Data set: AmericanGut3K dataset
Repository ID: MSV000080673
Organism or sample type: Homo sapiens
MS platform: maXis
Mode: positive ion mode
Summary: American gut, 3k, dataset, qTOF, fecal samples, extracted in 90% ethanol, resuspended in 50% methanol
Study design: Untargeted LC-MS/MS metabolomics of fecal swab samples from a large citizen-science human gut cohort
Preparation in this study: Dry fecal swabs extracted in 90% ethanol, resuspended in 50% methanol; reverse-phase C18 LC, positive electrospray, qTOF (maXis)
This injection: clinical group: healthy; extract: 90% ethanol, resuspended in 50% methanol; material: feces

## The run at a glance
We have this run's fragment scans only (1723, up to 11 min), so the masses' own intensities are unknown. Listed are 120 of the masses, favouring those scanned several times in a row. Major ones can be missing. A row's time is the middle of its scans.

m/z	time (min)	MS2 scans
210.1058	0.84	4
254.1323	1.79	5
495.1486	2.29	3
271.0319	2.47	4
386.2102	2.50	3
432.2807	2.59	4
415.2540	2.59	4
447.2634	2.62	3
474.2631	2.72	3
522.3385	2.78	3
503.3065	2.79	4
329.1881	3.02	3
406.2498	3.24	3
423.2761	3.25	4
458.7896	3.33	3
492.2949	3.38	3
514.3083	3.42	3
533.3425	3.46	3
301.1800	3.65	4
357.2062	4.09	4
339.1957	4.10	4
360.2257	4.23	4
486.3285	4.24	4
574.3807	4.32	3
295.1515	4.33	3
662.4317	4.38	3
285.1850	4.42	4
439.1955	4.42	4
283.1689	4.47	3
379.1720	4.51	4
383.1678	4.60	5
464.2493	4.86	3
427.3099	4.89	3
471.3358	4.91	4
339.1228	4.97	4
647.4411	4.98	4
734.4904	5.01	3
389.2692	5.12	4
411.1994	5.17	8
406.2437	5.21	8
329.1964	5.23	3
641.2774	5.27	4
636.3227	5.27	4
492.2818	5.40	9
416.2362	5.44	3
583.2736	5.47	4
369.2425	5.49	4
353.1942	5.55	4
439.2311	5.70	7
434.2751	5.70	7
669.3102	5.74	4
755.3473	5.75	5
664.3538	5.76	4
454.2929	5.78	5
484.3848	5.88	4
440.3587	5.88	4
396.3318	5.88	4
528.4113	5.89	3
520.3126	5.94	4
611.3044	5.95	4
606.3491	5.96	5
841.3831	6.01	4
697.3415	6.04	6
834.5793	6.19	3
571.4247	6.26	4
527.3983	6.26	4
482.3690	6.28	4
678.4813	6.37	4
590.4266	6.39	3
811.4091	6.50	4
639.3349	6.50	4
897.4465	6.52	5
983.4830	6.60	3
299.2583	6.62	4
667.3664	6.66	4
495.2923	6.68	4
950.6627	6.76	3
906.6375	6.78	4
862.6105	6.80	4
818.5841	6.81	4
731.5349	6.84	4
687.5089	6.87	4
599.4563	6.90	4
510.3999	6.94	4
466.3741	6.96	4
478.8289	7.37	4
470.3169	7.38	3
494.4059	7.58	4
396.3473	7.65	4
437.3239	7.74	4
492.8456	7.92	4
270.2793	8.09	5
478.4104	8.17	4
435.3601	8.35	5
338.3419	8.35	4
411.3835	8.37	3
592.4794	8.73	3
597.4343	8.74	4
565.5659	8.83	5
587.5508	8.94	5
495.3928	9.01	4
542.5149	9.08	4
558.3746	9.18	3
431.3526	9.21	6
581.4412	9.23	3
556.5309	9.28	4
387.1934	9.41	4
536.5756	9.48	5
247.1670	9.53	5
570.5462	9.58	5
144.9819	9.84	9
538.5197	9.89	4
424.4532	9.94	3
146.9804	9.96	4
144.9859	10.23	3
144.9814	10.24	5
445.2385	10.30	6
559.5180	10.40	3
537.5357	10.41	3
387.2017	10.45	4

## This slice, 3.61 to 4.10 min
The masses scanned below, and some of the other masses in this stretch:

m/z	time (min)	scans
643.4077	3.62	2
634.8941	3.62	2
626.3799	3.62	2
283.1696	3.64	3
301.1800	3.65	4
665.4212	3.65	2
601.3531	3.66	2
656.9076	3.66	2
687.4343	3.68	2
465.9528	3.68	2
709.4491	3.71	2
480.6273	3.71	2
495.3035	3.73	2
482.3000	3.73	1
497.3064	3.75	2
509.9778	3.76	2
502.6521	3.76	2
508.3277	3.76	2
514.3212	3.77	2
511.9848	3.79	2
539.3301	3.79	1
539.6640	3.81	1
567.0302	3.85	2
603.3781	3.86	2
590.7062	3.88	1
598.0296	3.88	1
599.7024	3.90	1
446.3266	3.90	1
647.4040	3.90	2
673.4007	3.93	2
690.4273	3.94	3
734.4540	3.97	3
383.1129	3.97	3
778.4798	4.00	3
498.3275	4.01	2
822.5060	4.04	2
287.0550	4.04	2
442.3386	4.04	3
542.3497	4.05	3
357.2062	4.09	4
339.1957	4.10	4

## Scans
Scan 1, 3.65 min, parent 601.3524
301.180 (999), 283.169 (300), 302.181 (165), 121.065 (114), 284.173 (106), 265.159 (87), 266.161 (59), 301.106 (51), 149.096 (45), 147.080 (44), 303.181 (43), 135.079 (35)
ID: Composition C38H49O6+; not identified further. Estimated probability 0.94.
Peak formulas, by exact mass: m/z 303.181 C15H27O6+; m/z 301.180 C19H25O3+; m/z 301.106 C17H17O5+; m/z 283.169 C19H23O2+; m/z 265.159 C19H21O+; m/z 149.096 C10H13O+; m/z 147.080 C10H11O+; m/z 121.065 C8H9O+

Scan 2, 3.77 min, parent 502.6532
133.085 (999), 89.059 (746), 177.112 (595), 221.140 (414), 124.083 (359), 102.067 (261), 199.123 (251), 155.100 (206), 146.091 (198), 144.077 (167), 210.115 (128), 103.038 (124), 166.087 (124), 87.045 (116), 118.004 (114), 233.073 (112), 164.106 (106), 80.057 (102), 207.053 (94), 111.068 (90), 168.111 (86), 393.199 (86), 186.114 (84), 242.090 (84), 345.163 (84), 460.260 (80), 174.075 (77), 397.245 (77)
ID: Low-mass fragments fit 166.087 C9H12NO2+, 89.059 C4H9O2+. Possible markers: 89.059 (polyethylene glycol unit). Formula: undetermined. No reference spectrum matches.

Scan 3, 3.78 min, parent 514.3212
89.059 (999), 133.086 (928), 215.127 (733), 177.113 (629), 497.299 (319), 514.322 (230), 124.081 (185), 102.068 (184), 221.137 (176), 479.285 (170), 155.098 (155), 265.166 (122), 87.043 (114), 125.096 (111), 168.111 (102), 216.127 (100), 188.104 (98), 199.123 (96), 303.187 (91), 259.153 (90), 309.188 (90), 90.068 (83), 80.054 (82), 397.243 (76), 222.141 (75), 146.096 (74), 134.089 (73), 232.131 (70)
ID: Ion C23H48NO11+, likely [M+NH4]+ of C23H44O11; structure open. Estimated probability 0.88.
Peak formulas, by exact mass: m/z 514.322 C23H48NO11+ precursor; m/z 479.285 C23H43O10+; m/z 397.243 C18H37O9+; m/z 265.166 C12H25O6+; m/z 259.153 C13H23O5+; m/z 221.137 C10H21O5+; m/z 215.127 C11H19O4+; m/z 125.096 C8H13O+; m/z 89.059 C4H9O2+; m/z 87.043 C4H7O2+
Possible structures for C23H44O11 [M+NH4]+ (probability): O=C(O)CCCCCCCC(=O)OCCOCCOCCOCCOCCOCCOCCO (in silico): 0.18; other: 0.82

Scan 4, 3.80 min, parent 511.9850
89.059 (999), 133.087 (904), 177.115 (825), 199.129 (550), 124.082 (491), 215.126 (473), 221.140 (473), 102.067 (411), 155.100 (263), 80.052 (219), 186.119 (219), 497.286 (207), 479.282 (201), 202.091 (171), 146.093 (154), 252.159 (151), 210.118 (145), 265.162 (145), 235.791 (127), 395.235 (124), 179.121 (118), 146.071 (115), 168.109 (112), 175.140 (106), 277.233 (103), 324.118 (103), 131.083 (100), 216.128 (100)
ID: Low-mass fragments fit 89.059 C4H9O2+. Possible markers: 89.059 (polyethylene glycol unit). Formula: undetermined. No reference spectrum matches.

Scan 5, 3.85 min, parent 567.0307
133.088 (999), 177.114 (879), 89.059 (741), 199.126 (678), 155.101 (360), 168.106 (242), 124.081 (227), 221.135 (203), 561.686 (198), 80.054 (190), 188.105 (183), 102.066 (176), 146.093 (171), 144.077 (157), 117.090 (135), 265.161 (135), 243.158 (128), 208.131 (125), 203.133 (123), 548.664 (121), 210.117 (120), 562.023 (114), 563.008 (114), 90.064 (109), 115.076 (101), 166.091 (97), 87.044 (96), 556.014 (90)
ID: Low-mass fragments fit 115.076 C6H11O2+, 102.066 C3H8N3O+, 89.059 C4H9O2+, 87.044 C4H7O2+. Possible markers: 89.059 (polyethylene glycol unit). Formula: undetermined. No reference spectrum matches.

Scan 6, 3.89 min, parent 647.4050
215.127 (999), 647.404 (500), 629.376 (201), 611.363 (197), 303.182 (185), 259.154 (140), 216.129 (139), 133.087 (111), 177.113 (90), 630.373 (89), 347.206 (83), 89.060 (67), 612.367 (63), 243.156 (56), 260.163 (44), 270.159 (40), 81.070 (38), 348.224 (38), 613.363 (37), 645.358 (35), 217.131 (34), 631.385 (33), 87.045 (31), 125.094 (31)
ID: Low-mass fragments fit 89.060 C4H9O2+. Formula: undetermined. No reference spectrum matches.

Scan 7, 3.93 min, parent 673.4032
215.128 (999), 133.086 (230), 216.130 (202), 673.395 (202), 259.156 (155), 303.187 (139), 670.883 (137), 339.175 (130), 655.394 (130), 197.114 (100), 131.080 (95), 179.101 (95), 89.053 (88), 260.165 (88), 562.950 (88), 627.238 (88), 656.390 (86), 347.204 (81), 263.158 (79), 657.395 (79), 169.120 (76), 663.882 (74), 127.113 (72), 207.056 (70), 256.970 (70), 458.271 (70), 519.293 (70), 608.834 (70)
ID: Ion formula probably C31H61O15+. This scan alone may not settle the call. Estimated probability 0.80.
Peak formulas, by exact mass: m/z 673.395 C31H61O15+ precursor; m/z 655.394 C31H59O14+; m/z 339.175 C25H23O+; m/z 259.156 C13H23O5+; m/z 215.128 C11H19O4+

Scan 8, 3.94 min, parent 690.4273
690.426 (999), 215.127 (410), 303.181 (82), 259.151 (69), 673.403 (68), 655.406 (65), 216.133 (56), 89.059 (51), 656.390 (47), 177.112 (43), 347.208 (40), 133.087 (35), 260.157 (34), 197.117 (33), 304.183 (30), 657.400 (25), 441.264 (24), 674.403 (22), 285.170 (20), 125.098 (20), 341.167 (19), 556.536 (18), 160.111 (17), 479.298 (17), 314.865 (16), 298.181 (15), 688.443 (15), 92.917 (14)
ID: Ion C31H64NO15+, likely [M+NH4]+ of C31H60O15; structure open. Estimated probability 0.90.
Peak formulas, by exact mass: m/z 690.426 C31H64NO15+ precursor; m/z 673.403 C31H61O15+; m/z 303.181 C15H27O6+; m/z 285.170 C15H25O5+; m/z 215.127 C11H19O4+; m/z 197.117 C11H17O3+; m/z 89.059 C4H9O2+
Possible structures for C31H60O15 [M+NH4]+ (probability): O=C(O)CCCCCCCC(=O)OCCOCCOCCOCCOCCOCCOCCOCCOCCOCCOCCO (in silico): 0.19; other: 0.81

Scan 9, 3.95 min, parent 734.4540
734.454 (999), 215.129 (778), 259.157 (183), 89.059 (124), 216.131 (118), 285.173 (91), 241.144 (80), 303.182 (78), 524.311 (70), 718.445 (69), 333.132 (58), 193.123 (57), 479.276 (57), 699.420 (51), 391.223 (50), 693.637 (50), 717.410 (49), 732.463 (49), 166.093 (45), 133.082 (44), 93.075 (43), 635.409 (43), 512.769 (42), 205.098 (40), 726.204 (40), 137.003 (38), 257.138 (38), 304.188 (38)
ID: Composition C33H68NO16+; not identified further. This scan alone may not settle the call. Estimated probability 0.93.
Peak formulas, by exact mass: m/z 734.454 C33H68NO16+ precursor; m/z 699.420 C33H63O15+; m/z 333.132 C18H21O6+; m/z 303.182 C15H27O6+; m/z 285.173 C18H23NO2+•; m/z 259.157 C16H21NO2+•; m/z 257.138 C13H21O5+; m/z 241.144 C13H21O4+; m/z 215.129 C11H19O4+; m/z 193.123 C12H17O2+; m/z 89.059 C4H9O2+

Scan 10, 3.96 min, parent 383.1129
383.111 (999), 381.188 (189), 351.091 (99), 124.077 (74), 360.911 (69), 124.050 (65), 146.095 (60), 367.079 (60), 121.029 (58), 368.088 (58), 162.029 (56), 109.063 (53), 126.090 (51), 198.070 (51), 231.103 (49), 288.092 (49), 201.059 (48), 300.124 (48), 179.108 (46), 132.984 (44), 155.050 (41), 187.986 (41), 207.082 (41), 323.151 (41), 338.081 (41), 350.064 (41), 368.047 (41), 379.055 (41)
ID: Losses from the precursor: C6H8O6 to 207.082. Low-mass fragments fit 124.050 C5H6N3O+. Formula: undetermined. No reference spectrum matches.

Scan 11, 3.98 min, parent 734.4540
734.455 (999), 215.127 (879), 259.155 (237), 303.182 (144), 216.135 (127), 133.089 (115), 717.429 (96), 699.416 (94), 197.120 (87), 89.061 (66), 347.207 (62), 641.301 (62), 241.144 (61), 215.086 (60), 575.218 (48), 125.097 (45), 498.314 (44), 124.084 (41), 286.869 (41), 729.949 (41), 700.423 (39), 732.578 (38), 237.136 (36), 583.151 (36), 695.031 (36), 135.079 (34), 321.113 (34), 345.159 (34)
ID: Ion C33H68NO16+, likely [M+NH4]+ of C33H64O16; structure open. Estimated probability 0.90.
Peak formulas, by exact mass: m/z 734.455 C33H68NO16+ precursor; m/z 717.429 C33H65O16+; m/z 699.416 C33H63O15+; m/z 347.207 C17H31O7+; m/z 259.155 C13H23O5+; m/z 241.144 C13H21O4+; m/z 215.127 C11H19O4+; m/z 215.086 C17H11+; m/z 125.097 C8H13O+
Possible structures for C33H64O16 [M+NH4]+ (probability): O=C(O)CCCCCCCC(=O)OCCOCCOCCOCCOCCOCCOCCOCCOCCOCCOCCOCCO (in silico): 0.19; other: 0.81

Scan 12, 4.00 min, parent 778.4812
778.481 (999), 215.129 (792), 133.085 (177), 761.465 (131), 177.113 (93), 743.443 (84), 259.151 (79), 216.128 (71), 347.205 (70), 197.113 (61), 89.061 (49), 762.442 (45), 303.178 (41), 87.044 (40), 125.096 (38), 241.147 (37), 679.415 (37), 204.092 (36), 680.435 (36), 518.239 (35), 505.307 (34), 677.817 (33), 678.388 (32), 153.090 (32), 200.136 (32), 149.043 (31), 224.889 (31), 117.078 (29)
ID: Ion C35H72NO17+, likely [M+NH4]+ of C35H68O17; structure open. This scan alone may not settle the call. Estimated probability 0.88.
Peak formulas, by exact mass: m/z 778.481 C35H72NO17+ precursor; m/z 743.443 C35H67O16+; m/z 678.388 C29H60NO16+; m/z 347.205 C17H31O7+; m/z 215.129 C11H19O4+; m/z 125.096 C8H13O+; m/z 89.061 C4H9O2+; m/z 87.044 C4H7O2+
Possible structures for C35H68O17 [M+NH4]+ (probability): O=C(O)CCCCCCCC(=O)OCCOCCOCCOCCOCCOCCOCCOCCOCCOCCOCCOCCOCCO (in silico): 0.16; other: 0.84

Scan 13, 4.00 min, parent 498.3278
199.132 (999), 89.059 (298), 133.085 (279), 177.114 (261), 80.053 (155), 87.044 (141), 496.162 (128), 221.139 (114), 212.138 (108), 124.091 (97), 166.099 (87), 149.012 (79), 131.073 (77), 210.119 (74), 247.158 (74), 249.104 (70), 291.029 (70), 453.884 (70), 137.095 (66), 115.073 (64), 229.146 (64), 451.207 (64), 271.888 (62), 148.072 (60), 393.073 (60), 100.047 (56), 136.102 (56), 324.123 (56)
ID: Ion formula probably C23H48NO10+. This scan alone may not settle the call. Estimated probability 0.77.
Peak formulas, by exact mass: m/z 221.139 C10H21O5+; m/z 199.132 C11H19O3+; m/z 89.059 C4H9O2+; m/z 87.044 C4H7O2+

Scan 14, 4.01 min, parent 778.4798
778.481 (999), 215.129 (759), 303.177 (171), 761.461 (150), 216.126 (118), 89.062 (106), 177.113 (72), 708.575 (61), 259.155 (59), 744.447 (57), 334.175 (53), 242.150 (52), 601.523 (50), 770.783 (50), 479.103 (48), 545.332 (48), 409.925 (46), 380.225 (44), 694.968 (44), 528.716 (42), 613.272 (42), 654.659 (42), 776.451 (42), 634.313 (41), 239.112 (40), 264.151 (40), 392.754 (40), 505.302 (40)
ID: Ion C35H72NO17+, likely [M+NH4]+ of C35H68O17; structure open. This scan alone may not settle the call. Estimated probability 0.90.
Peak formulas, by exact mass: m/z 778.481 C35H72NO17+ precursor; m/z 259.155 C13H23O5+; m/z 239.112 C9H19O7+; m/z 215.129 C11H19O4+
Possible structures for C35H68O17 [M+NH4]+ (probability): O=C(O)CCCCCCCC(=O)OCCOCCOCCOCCOCCOCCOCCOCCOCCOCCOCCOCCOCCO (in silico): 0.16; other: 0.84

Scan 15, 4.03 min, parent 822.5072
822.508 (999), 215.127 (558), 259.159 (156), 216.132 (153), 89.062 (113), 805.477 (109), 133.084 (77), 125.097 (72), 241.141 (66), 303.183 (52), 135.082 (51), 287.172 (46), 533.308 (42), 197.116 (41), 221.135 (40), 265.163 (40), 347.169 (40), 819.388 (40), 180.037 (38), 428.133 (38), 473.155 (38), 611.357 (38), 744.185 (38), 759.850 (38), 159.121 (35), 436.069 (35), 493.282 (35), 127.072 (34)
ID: Ion C37H76NO18+, likely [M+NH4]+ of C37H72O18; structure open. This scan alone may not settle the call. Estimated probability 0.85.
Peak formulas, by exact mass: m/z 822.508 C37H76NO18+ precursor; m/z 805.477 C37H73O18+; m/z 347.169 C16H27O8+; m/z 265.163 C12H25O6+; m/z 215.127 C11H19O4+; m/z 197.116 C11H17O3+; m/z 125.097 C8H13O+
Possible structures for C37H72O18 [M+NH4]+ (probability): O=C(O)CCCCCCCC(=O)OCCOCCOCCOCCOCCOCCOCCOCCOCCOCCOCCOCCOCCOCCO (in silico): 0.16; other: 0.84

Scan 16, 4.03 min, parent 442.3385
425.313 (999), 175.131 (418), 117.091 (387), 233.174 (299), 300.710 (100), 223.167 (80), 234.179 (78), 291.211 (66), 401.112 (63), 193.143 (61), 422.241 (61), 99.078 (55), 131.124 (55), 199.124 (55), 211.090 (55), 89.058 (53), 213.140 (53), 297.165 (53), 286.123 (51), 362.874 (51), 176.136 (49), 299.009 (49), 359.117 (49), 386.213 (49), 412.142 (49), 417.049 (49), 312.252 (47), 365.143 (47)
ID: Tentatively PPG (7), CC(O)COC(C)COC(C)COC(C)COC(C)COC(C)COC(C)CO or a related isomer (C21H44O8, [M+NH4]+). This scan alone may not settle the call. Estimated probability 0.62.
Peak formulas, by exact mass: m/z 425.313 C21H45O8+; m/z 312.252 C18H34NO3+; m/z 233.174 C12H25O4+; m/z 193.143 C9H21O4+; m/z 117.091 C6H13O2+
Possible structures for C21H44O8 [M+NH4]+ (probability): PPG (7), CC(O)COC(C)COC(C)COC(C)COC(C)COC(C)COC(C)CO: 0.37; CC(O)COCC(C)OCC(C)OCC(C)OCC(C)OCC(C)OCC(C)O: 0.05; other: 0.58

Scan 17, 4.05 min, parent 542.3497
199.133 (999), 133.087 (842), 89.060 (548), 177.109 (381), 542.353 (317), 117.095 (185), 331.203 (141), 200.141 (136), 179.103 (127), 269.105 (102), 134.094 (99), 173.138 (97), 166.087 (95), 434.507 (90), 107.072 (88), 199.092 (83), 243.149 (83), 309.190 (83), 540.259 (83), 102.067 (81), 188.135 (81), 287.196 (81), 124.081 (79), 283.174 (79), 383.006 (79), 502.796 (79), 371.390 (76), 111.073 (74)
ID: Ion formula probably C25H52NO11+. This scan alone may not settle the call.

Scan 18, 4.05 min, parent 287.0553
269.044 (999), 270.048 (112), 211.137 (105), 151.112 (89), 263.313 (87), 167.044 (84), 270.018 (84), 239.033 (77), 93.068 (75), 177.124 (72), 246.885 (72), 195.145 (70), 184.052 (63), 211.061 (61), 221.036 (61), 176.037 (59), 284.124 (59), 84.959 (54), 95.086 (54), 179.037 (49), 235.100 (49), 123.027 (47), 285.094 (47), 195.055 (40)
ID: Composition C15H11O6+; not identified further. Estimated probability 0.94.
Peak formulas, by exact mass: m/z 269.044 C15H9O5+

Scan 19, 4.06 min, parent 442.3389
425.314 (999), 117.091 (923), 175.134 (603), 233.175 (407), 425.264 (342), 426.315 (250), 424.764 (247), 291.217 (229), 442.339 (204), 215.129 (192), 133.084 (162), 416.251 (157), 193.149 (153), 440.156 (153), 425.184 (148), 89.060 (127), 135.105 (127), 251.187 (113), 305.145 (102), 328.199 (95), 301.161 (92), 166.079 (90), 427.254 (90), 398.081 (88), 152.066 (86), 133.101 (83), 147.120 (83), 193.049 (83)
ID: Ion formula probably C21H48NO8+.

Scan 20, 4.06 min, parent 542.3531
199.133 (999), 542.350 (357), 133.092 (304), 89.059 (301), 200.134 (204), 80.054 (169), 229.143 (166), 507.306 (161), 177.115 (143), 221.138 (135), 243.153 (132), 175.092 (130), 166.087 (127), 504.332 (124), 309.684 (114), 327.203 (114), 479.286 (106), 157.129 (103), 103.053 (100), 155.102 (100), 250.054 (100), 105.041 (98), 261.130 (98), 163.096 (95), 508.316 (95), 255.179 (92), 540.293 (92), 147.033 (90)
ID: Ion formula probably C25H52NO11+. This scan alone may not settle the call. Estimated probability 0.81.
Peak formulas, by exact mass: m/z 542.350 C25H52NO11+ precursor; m/z 479.286 C23H43O10+; m/z 327.203 C14H31O8+; m/z 250.054 C8H12NO8+; m/z 229.143 C12H21O4+; m/z 221.138 C10H21O5+; m/z 199.133 C11H19O3+; m/z 166.087 C9H12NO2+; m/z 163.096 C7H15O4+; m/z 103.053 C8H7+; m/z 89.059 C4H9O2+

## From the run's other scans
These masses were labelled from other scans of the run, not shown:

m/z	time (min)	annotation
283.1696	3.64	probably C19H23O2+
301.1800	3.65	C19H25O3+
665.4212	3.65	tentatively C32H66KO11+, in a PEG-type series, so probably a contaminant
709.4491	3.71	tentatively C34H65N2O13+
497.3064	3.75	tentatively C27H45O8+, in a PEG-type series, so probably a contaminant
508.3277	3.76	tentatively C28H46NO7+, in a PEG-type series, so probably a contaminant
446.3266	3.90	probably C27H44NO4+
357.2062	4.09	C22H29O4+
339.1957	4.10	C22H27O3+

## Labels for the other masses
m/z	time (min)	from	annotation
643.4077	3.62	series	likely an ethoxylated polymer, one of a series 44.026 Da apart in neutral mass
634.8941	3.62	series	likely an ethoxylated polymer, one of a series 44.026 Da apart in neutral mass
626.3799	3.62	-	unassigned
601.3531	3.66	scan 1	C38H49O6+
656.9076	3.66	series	likely an ethoxylated polymer, one of a series 44.026 Da apart in neutral mass
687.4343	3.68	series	likely an ethoxylated polymer, one of a series 44.026 Da apart in neutral mass
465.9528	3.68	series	likely an ethoxylated polymer, one of a series 44.026 Da apart in neutral mass
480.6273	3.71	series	likely an ethoxylated polymer, one of a series 44.026 Da apart in neutral mass
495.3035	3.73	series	likely an ethoxylated polymer, one of a series 44.026 Da apart in neutral mass
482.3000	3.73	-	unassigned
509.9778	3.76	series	likely an ethoxylated polymer, one of a series 44.026 Da apart in neutral mass
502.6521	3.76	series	likely an ethoxylated polymer, one of a series 44.026 Da apart in neutral mass
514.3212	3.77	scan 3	probably C23H44O11 [M+NH4]+
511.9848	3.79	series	likely an ethoxylated polymer, one of a series 44.026 Da apart in neutral mass
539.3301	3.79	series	likely an ethoxylated polymer, one of a series 44.026 Da apart in neutral mass
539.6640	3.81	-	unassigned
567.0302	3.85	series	likely an ethoxylated polymer, one of a series 44.026 Da apart in neutral mass
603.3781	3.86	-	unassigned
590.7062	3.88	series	likely an ethoxylated polymer, one of a series 44.026 Da apart in neutral mass
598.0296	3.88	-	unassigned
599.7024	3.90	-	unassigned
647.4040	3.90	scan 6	unassigned
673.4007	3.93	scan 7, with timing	probably [M+H]+ of the molecule that gives 690.4273 (C31H60O15), in a PEG-type series, so probably a contaminant
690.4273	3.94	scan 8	probably C31H60O15 [M+NH4]+, in a PEG-type series, so probably a contaminant
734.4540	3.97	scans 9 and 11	probably C33H64O16 [M+NH4]+, in a PEG-type series, so probably a contaminant
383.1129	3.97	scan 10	unassigned
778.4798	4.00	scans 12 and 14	probably C35H68O17 [M+NH4]+, in a PEG-type series, so probably a contaminant
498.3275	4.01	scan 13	tentatively C23H48NO10+
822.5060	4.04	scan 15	probably C37H72O18 [M+NH4]+, in a PEG-type series, so probably a contaminant
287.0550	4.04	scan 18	C15H11O6+
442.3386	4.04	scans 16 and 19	tentatively PPG (7) or an isomer, C21H44O8 [M+NH4]+, usually a lab contaminant
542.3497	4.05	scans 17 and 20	tentatively C25H52NO11+

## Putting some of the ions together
- At 3.94 min, 2 masses probably come from one molecule, C31H60O15, in a PEG-type series, so probably a contaminant: 690.4273 [M+NH4]+ and 673.4007 [M+H]+.